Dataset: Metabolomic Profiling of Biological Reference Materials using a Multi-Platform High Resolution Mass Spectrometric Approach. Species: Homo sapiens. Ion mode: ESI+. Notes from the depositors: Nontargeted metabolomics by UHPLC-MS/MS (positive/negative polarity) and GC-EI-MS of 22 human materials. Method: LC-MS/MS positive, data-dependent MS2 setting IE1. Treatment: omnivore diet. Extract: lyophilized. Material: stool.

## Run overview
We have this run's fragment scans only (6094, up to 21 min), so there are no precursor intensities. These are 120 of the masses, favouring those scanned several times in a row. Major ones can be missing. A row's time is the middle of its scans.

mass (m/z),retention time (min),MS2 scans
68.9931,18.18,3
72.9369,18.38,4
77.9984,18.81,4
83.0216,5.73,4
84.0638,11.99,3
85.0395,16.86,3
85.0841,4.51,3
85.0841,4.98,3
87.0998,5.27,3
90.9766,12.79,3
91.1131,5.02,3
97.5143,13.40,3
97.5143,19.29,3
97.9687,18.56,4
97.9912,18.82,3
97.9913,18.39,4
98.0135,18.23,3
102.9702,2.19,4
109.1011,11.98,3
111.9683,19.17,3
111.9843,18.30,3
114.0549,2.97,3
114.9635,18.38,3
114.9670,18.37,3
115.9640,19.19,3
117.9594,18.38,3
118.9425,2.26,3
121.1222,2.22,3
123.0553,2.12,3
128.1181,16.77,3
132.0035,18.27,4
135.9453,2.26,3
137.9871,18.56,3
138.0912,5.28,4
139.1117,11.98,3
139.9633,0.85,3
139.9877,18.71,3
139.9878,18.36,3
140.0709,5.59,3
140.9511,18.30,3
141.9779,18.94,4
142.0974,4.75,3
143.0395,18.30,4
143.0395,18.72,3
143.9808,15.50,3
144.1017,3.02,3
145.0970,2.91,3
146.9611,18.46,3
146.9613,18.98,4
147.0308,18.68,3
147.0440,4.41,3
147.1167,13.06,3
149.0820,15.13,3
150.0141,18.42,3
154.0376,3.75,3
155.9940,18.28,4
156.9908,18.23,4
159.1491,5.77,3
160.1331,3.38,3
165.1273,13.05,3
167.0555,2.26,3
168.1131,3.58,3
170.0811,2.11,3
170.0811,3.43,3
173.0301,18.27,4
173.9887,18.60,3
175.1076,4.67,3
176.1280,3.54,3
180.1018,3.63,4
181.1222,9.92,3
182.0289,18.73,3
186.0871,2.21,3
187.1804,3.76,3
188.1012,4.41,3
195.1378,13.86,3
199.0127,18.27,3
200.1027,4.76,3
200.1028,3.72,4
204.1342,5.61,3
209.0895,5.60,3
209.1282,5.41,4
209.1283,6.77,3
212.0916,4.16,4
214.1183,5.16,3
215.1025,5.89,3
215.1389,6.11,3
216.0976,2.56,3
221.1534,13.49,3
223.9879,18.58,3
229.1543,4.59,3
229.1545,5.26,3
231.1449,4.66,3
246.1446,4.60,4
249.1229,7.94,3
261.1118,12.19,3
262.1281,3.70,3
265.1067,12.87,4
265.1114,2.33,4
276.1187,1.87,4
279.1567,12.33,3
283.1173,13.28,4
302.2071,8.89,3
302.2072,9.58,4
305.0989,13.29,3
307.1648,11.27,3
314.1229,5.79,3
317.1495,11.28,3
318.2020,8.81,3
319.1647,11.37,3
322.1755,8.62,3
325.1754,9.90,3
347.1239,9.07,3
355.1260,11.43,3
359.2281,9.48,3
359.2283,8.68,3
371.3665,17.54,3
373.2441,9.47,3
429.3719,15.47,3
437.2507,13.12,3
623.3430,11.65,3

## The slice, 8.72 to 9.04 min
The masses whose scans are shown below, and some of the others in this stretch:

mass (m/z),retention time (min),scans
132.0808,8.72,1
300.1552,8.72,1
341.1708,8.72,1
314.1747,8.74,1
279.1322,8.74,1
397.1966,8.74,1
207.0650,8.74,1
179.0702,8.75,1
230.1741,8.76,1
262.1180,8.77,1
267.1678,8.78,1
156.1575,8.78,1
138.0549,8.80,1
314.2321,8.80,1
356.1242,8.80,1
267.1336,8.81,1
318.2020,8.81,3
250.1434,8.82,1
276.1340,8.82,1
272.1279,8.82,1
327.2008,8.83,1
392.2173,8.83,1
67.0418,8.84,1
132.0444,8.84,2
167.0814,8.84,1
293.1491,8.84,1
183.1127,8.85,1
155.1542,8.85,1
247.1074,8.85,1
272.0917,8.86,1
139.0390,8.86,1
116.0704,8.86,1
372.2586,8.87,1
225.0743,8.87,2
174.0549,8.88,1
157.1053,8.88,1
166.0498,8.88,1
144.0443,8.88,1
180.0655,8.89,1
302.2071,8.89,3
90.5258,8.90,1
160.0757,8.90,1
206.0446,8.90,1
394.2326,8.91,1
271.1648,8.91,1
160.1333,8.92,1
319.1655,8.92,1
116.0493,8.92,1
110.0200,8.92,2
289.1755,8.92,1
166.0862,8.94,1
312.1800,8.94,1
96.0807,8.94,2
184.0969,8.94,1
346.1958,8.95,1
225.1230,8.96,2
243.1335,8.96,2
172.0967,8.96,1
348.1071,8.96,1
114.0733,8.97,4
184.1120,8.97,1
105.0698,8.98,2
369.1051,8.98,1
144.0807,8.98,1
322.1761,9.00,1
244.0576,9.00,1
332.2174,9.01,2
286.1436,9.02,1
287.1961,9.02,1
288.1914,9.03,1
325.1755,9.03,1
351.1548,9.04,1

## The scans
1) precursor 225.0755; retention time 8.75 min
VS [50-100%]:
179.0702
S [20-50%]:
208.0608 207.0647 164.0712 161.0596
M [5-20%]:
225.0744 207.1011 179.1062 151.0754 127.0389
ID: Precursor loses H2O to 207.0647, CH2O2 to 179.0702, CH2O2 + H2O to 161.0596, C2H2O3 to 151.0754. C11H13O5+; most likely C11H12O5 as [M+H]+. No structure assigned. Confidence 0.87.

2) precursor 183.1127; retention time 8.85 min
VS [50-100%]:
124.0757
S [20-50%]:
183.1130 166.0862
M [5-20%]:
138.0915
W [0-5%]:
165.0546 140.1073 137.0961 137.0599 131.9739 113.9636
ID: Ion formula C9H15N2O2+; adduct and structure open. Confidence 1.00.

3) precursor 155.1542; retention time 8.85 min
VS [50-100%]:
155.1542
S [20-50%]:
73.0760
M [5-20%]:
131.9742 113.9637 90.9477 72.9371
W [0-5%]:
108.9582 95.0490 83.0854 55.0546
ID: Best ion formula, uncertain: C9H19N2+. This spectrum alone may not be enough to confirm it.

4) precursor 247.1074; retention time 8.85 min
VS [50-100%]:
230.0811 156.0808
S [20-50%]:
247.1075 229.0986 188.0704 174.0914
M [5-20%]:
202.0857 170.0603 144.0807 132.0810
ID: C13H15N2O3+; most likely C13H14N2O3 as [M+H]+. No structure assigned. Confidence 0.91.
Structure candidates for C13H14N2O3 [M+H]+, most likely first: O=C(O)C1Cc2c([nH]c3ccccc23)C(CO)N1, p=43%; 2-amino-5-(1H-indol-3-yl)-4-oxopentanoic acid, NC(CC(=O)Cc1c[nH]c2ccccc12)C(=O)O, p=4%; none of these, p=53%

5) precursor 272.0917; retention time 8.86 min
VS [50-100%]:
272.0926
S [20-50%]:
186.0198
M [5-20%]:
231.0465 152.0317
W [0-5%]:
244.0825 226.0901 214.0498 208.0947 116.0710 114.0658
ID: Best ion formula, uncertain: C10H19NNaO4S+. This ion alone may not settle the call. Confidence 0.64.

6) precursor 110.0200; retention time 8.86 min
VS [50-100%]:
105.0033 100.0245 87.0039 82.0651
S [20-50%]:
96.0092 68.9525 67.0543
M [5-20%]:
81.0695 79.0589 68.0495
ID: Reads as inorganic or metal-containing ion. This scan alone may not settle the call. Confidence 0.90.

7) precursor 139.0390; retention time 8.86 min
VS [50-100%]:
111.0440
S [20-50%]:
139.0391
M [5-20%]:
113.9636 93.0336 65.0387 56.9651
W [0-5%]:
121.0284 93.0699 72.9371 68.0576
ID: Precursor loses CO to 111.0440, C2H2O3 to 65.0387. C7H7O3+; most likely C7H6O3 as [M+H]+. No structure assigned. Confidence 0.84.
Structure candidates for C7H6O3 [M+H]+, most likely first: 3,4-Dihydroxybenzaldehyde, O=Cc1ccc(O)c(O)c1, p=28%; 2,5-Dihydroxybenzaldehyde, O=Cc1cc(O)ccc1O, p=11%; 2,3-Dihydroxybenzaldehyde, O=Cc1cccc(O)c1O, p=10%; 3,5-Dihydroxybenzaldehyde, O=Cc1cc(O)cc(O)c1, p=4%; none of these, p=47%

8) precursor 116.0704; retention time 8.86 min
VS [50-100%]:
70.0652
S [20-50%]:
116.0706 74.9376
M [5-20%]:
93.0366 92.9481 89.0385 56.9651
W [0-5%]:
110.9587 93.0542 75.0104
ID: Ion formula C5H10NO2+; adduct and structure open. Confidence 0.98. Class: Carboxylic acids and derivatives. Possibly formed in the source.

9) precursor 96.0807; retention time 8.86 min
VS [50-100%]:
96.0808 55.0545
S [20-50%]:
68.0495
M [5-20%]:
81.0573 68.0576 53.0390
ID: Ion formula C6H10N+; adduct and structure open. Confidence 0.99.

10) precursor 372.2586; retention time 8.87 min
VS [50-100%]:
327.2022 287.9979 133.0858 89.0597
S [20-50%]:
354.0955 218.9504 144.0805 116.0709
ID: Ion formula C16H38NO8+; adduct and structure open. Confidence 0.92. Class: Organooxygen compounds. This scan alone may not settle the call.

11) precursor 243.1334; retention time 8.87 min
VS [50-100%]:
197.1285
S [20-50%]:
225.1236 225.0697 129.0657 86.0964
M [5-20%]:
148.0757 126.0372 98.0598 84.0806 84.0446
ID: C11H19N2O4+; most likely C11H18N2O4 as [M+H]+. No structure assigned. Confidence 0.95.
Structure candidates for C11H18N2O4 [M+H]+, most likely first: CC(C)CC1NC(=O)C(CCC(=O)O)NC1=O, p=7%; PyroglutamylIsoleucine, CCC(C)C(NC(=O)C1CCC(=O)N1)C(=O)O, p=6%; 3-(5-butan-2-yl-3,6-dioxopiperazin-2-yl)propanoic acid, CCC(C)C1NC(=O)C(CCC(=O)O)NC1=O, p=5%; Pyroglutamylleucine, CC(C)CC(NC(=O)C1CCC(=O)N1)C(=O)O, p=4%; none of these, p=78%

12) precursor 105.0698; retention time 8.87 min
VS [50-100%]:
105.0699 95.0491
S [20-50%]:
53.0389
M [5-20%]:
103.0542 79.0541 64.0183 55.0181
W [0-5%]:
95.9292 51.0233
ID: Ion formula C8H9+; adduct and structure open.

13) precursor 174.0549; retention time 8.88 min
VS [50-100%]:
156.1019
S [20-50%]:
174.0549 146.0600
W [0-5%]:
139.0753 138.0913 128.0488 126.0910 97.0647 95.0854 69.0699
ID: Precursor loses CO to 146.0600. C10H8NO2+; most likely C10H7NO2 as [M+H]+. No structure assigned. Some main peaks are unassigned, so the spectrum may be mixed.

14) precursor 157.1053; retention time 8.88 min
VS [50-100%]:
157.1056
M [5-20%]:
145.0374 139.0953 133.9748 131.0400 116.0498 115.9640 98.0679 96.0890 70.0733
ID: Precursor loses H2O to 139.0953. Best ion formula, uncertain: C8H14NO2+. What was isolated is the M+1 isotope of that ion.

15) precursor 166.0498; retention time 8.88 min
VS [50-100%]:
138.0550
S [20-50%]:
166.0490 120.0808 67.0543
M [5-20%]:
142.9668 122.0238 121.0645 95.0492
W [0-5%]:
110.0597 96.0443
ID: Ion formula C8H8NO3+; adduct and structure open. Confidence 0.99.

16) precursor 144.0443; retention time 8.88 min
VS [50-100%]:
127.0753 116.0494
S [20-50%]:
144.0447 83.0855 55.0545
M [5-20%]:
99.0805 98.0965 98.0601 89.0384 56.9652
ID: Precursor loses CO to 116.0494. C9H6NO+; most likely C9H5NO as [M+H]+. No structure assigned.

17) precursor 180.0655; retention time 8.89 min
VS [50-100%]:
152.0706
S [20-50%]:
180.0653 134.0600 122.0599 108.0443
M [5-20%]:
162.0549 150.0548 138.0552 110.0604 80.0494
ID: Ion formula C9H10NO3+; adduct and structure open. Confidence 1.00.

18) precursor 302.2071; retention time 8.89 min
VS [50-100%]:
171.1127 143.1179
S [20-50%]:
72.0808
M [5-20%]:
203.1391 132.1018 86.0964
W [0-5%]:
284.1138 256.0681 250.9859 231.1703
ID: C14H28N3O4+; most likely C14H27N3O4 as [M+H]+. No structure assigned. Confidence 0.97.
Structure candidates for C14H27N3O4 [M+H]+, most likely first: Ala-Val-Ile, CCC(C)C(NC(=O)C(NC(=O)C(C)N)C(C)C)C(=O)O, p=17%; Ala-Val-Leu, CC(C)CC(NC(=O)C(NC(=O)C(C)N)C(C)C)C(=O)O, p=12%; none of these, p=71%

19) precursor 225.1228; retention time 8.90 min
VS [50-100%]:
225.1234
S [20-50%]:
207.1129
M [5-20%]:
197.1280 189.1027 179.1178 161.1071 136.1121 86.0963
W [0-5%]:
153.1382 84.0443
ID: Ion formula C11H17N2O3+; adduct and structure open. Confidence 0.99.

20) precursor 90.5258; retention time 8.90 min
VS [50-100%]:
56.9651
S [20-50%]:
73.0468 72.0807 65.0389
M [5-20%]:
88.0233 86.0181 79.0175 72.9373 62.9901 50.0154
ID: No formula scored well. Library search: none.

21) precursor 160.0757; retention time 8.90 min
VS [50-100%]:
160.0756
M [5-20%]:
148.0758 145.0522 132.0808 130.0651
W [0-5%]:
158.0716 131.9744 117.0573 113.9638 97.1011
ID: Ion formula C10H10NO+; adduct and structure open. Confidence 1.00. Class: Indoles and derivatives.
Structure candidates for C10H11NO2 [M+H-H2O]+, most likely first: (4-methoxy-1H-indol-3-yl)methanol, COc1cccc2[nH]cc(CO)c12, p=20%; none of these, p=80%

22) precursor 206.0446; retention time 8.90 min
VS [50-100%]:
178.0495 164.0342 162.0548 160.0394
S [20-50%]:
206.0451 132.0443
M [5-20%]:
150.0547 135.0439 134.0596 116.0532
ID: C10H8NO4+; most likely C10H7NO4 as [M+H]+. No structure assigned. Confidence 0.85.

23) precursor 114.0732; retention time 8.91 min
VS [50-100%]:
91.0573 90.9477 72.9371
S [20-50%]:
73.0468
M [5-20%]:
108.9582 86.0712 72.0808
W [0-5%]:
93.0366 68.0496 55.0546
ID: No formula scored well. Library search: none.

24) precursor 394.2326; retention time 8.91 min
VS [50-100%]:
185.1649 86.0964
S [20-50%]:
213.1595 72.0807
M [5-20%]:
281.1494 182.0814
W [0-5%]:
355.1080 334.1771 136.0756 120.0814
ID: Tentatively Leu-Val-Tyr, CC(C)CC(N)C(=O)NC(C(=O)NC(Cc1ccc(O)cc1)C(=O)O)C(C)C or a related isomer (C20H31N3O5, [M+H]+). Confidence 0.52. Class: Polypeptides.
Structure candidates for C20H31N3O5 [M+H]+, most likely first: Leu-Val-Tyr, CC(C)CC(N)C(=O)NC(C(=O)NC(Cc1ccc(O)cc1)C(=O)O)C(C)C, p=41%; Ile-Val-Tyr, CCC(C)C(N)C(=O)NC(C(=O)NC(Cc1ccc(O)cc1)C(=O)O)C(C)C, p=12%; none of these, p=47%

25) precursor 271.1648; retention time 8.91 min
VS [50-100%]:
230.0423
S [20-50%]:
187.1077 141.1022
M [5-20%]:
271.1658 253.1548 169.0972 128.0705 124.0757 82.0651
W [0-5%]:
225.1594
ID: Best ion formula, uncertain: C13H23N2O4+. Confidence 0.68. Class: Carboxylic acids and derivatives.

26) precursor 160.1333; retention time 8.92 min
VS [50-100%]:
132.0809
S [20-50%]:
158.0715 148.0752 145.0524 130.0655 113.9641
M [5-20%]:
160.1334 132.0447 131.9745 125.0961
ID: Precursor loses H2O + NH3 to 125.0961. Ion formula C8H18NO2+; adduct and structure open.

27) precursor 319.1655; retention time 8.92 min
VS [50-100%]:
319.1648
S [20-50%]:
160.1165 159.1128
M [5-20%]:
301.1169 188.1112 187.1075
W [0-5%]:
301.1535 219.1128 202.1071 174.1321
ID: Fragments with one fitting formula: 159.1128 C7H15N2O2+. No formula scored well. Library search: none.

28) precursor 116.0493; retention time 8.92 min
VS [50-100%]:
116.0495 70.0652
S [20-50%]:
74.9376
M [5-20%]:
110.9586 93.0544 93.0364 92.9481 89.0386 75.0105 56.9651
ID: Precursor loses HCN to 89.0386. Ion formula C8H6N+; adduct and structure open. Possibly formed in the source. Some main peaks are unassigned, so the spectrum may be mixed.

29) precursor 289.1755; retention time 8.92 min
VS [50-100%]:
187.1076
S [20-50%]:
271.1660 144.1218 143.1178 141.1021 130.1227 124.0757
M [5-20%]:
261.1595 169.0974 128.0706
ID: C13H25N2O5+; most likely C13H24N2O5 as [M+H]+. No structure assigned. Confidence 0.92.

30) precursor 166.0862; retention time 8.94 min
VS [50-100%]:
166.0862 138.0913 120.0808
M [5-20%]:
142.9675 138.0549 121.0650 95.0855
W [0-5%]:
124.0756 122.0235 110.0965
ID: Ion formula C9H12NO2+; adduct and structure open. Confidence 1.00.

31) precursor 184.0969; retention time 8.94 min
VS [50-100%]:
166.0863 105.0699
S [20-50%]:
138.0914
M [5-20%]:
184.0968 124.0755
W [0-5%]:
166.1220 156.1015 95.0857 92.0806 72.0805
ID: C9H14NO3+; most likely C9H13NO3 as [M+H]+. No structure assigned. Confidence 0.71.

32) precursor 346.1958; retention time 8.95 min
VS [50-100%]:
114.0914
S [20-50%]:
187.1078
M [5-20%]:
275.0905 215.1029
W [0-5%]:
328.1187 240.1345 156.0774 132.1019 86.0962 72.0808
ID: Best ion formula, uncertain: C15H28N3O6+. This scan alone may not settle the call. Confidence 0.72.

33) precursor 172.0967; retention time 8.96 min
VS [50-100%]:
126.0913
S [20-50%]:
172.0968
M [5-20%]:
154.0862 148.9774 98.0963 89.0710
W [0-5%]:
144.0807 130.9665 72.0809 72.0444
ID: C8H14NO3+; most likely C8H13NO3 as [M+H]+. No structure assigned. Confidence 0.85.

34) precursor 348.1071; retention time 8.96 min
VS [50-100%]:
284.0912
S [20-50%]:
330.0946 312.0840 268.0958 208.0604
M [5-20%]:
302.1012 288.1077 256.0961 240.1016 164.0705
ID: C17H18NO7+; most likely C17H17NO7 as [M+H]+. No structure assigned. Confidence 0.95.

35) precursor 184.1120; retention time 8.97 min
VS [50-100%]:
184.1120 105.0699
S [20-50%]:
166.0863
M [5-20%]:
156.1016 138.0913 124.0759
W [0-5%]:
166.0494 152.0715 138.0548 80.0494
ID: C13H14N+; most likely C13H14N as [M]+. No structure assigned. Confidence 0.95.
Structure candidates for C13H14N [M]+, most likely first: 1-[(3-methylphenyl)methyl]pyridin-1-ium, Cc1cccc(C[n+]2ccccc2)c1, p=18%; 1-(2-phenylethyl)pyridin-1-ium, c1ccc(CC[n+]2ccccc2)cc1, p=14%; 1-[(2-methylphenyl)methyl]pyridin-1-ium, Cc1ccccc1C[n+]1ccccc1, p=8%; none of these, p=60%

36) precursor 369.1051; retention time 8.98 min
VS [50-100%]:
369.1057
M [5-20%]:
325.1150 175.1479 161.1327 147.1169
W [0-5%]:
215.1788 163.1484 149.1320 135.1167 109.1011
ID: Precursor loses CO2 to 325.1150. C17H18N2NaO6+; most likely C17H18N2O6 as [M+Na]+. No structure assigned. This ion alone may not settle the call. Confidence 0.78.

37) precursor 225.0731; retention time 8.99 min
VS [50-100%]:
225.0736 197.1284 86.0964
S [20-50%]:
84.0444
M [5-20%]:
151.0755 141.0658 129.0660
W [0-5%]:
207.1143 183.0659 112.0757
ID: Fragments with one fitting formula: 129.0660 C5H9N2O2+, 84.0444 C4H6NO+. No formula scored well. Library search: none.

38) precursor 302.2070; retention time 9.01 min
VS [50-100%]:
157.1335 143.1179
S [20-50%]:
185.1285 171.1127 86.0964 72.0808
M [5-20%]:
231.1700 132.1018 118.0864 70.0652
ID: C14H28N3O4+; most likely C14H27N3O4 as [M+H]+. No structure assigned. Confidence 0.97.
Structure candidates for C14H27N3O4 [M+H]+, most likely first: Ala-Val-Leu, CC(C)CC(NC(=O)C(NC(=O)C(C)N)C(C)C)C(=O)O, p=9%; Ala-Val-Ile, CCC(C)C(NC(=O)C(NC(=O)C(C)N)C(C)C)C(=O)O, p=6%; none of these, p=85%

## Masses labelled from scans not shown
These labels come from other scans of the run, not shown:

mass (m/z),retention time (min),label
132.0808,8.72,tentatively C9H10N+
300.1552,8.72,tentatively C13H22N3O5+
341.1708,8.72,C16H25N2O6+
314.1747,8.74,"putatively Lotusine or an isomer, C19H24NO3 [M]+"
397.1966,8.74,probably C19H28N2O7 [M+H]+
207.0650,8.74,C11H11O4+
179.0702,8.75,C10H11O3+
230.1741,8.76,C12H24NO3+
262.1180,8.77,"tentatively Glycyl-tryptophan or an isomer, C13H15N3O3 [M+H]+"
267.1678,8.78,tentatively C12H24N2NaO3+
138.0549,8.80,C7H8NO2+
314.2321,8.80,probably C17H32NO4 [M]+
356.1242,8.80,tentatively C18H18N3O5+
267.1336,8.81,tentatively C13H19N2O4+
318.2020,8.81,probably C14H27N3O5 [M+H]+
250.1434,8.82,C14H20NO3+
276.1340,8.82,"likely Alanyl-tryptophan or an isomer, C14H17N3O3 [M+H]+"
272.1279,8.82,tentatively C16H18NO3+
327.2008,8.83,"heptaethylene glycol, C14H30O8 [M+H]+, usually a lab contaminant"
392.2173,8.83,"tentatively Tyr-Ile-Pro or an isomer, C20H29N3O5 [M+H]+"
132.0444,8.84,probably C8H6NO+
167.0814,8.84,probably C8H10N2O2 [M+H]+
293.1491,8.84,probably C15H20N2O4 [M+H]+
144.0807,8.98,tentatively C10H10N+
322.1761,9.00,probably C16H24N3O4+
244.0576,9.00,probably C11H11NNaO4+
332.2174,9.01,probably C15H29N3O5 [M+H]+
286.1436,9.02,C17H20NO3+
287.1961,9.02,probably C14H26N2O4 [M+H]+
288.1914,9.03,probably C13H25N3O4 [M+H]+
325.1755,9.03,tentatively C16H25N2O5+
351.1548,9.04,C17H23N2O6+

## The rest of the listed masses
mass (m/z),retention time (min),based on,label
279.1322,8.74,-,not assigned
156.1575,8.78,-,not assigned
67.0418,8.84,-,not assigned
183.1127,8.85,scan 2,C9H15N2O2+
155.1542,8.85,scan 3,tentatively C9H19N2+
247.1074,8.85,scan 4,probably C13H14N2O3 [M+H]+
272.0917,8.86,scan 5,tentatively C10H19NNaO4S+
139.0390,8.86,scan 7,probably C7H6O3 [M+H]+
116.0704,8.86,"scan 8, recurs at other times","C5H10NO2+ (perhaps background, or a peak's tail)"
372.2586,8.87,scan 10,probably C16H38NO8+
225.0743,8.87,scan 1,probably C11H12O5 [M+H]+
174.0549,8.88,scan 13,probably C10H7NO2 [M+H]+ (the spectrum may be mixed)
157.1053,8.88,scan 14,perhaps an isotope peak of C8H14NO2+
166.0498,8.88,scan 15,C8H8NO3+
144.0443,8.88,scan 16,probably C9H5NO [M+H]+
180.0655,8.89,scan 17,C9H10NO3+
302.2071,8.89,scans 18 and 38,probably C14H27N3O4 [M+H]+
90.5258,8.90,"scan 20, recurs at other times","not assigned (perhaps background, or a peak's tail)"
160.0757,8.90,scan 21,C10H10NO+
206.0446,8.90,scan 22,probably C10H7NO4 [M+H]+
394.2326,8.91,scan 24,"tentatively Leu-Val-Tyr or an isomer, C20H31N3O5 [M+H]+"
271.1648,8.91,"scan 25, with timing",probably [M+H-H2O]+ of the molecule that gives 289.1755 (C13H24N2O5)
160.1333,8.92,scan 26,probably C8H18NO2+
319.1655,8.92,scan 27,not assigned
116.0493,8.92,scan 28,probably C8H6N+ (the spectrum may be mixed)
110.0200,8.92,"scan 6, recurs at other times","probably an inorganic or metal-containing ion (perhaps background, or a peak's tail)"
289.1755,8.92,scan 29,probably C13H24N2O5 [M+H]+
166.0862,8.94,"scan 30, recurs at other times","C9H12NO2+ (perhaps background, or a peak's tail)"
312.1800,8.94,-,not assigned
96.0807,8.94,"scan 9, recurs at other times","C6H10N+ (perhaps background, or a peak's tail)"
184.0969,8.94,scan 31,probably C9H13NO3 [M+H]+
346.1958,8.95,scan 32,tentatively C15H28N3O6+
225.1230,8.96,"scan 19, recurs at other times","C11H17N2O3+ (perhaps background, or a peak's tail)"
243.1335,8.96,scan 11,probably C11H18N2O4 [M+H]+
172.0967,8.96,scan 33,probably C8H13NO3 [M+H]+
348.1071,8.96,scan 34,probably C17H17NO7 [M+H]+
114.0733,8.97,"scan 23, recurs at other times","not assigned (perhaps background, or a peak's tail)"
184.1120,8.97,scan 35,probably C13H14N [M]+
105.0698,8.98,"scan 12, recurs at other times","probably C8H9+ (perhaps background, or a peak's tail)"
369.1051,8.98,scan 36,probably C17H18N2O6 [M+Na]+

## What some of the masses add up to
- At 8.92 min, 2 masses probably come from one molecule, C13H24N2O5: 289.1755 [M+H]+ and 271.1648 [M+H-H2O]+.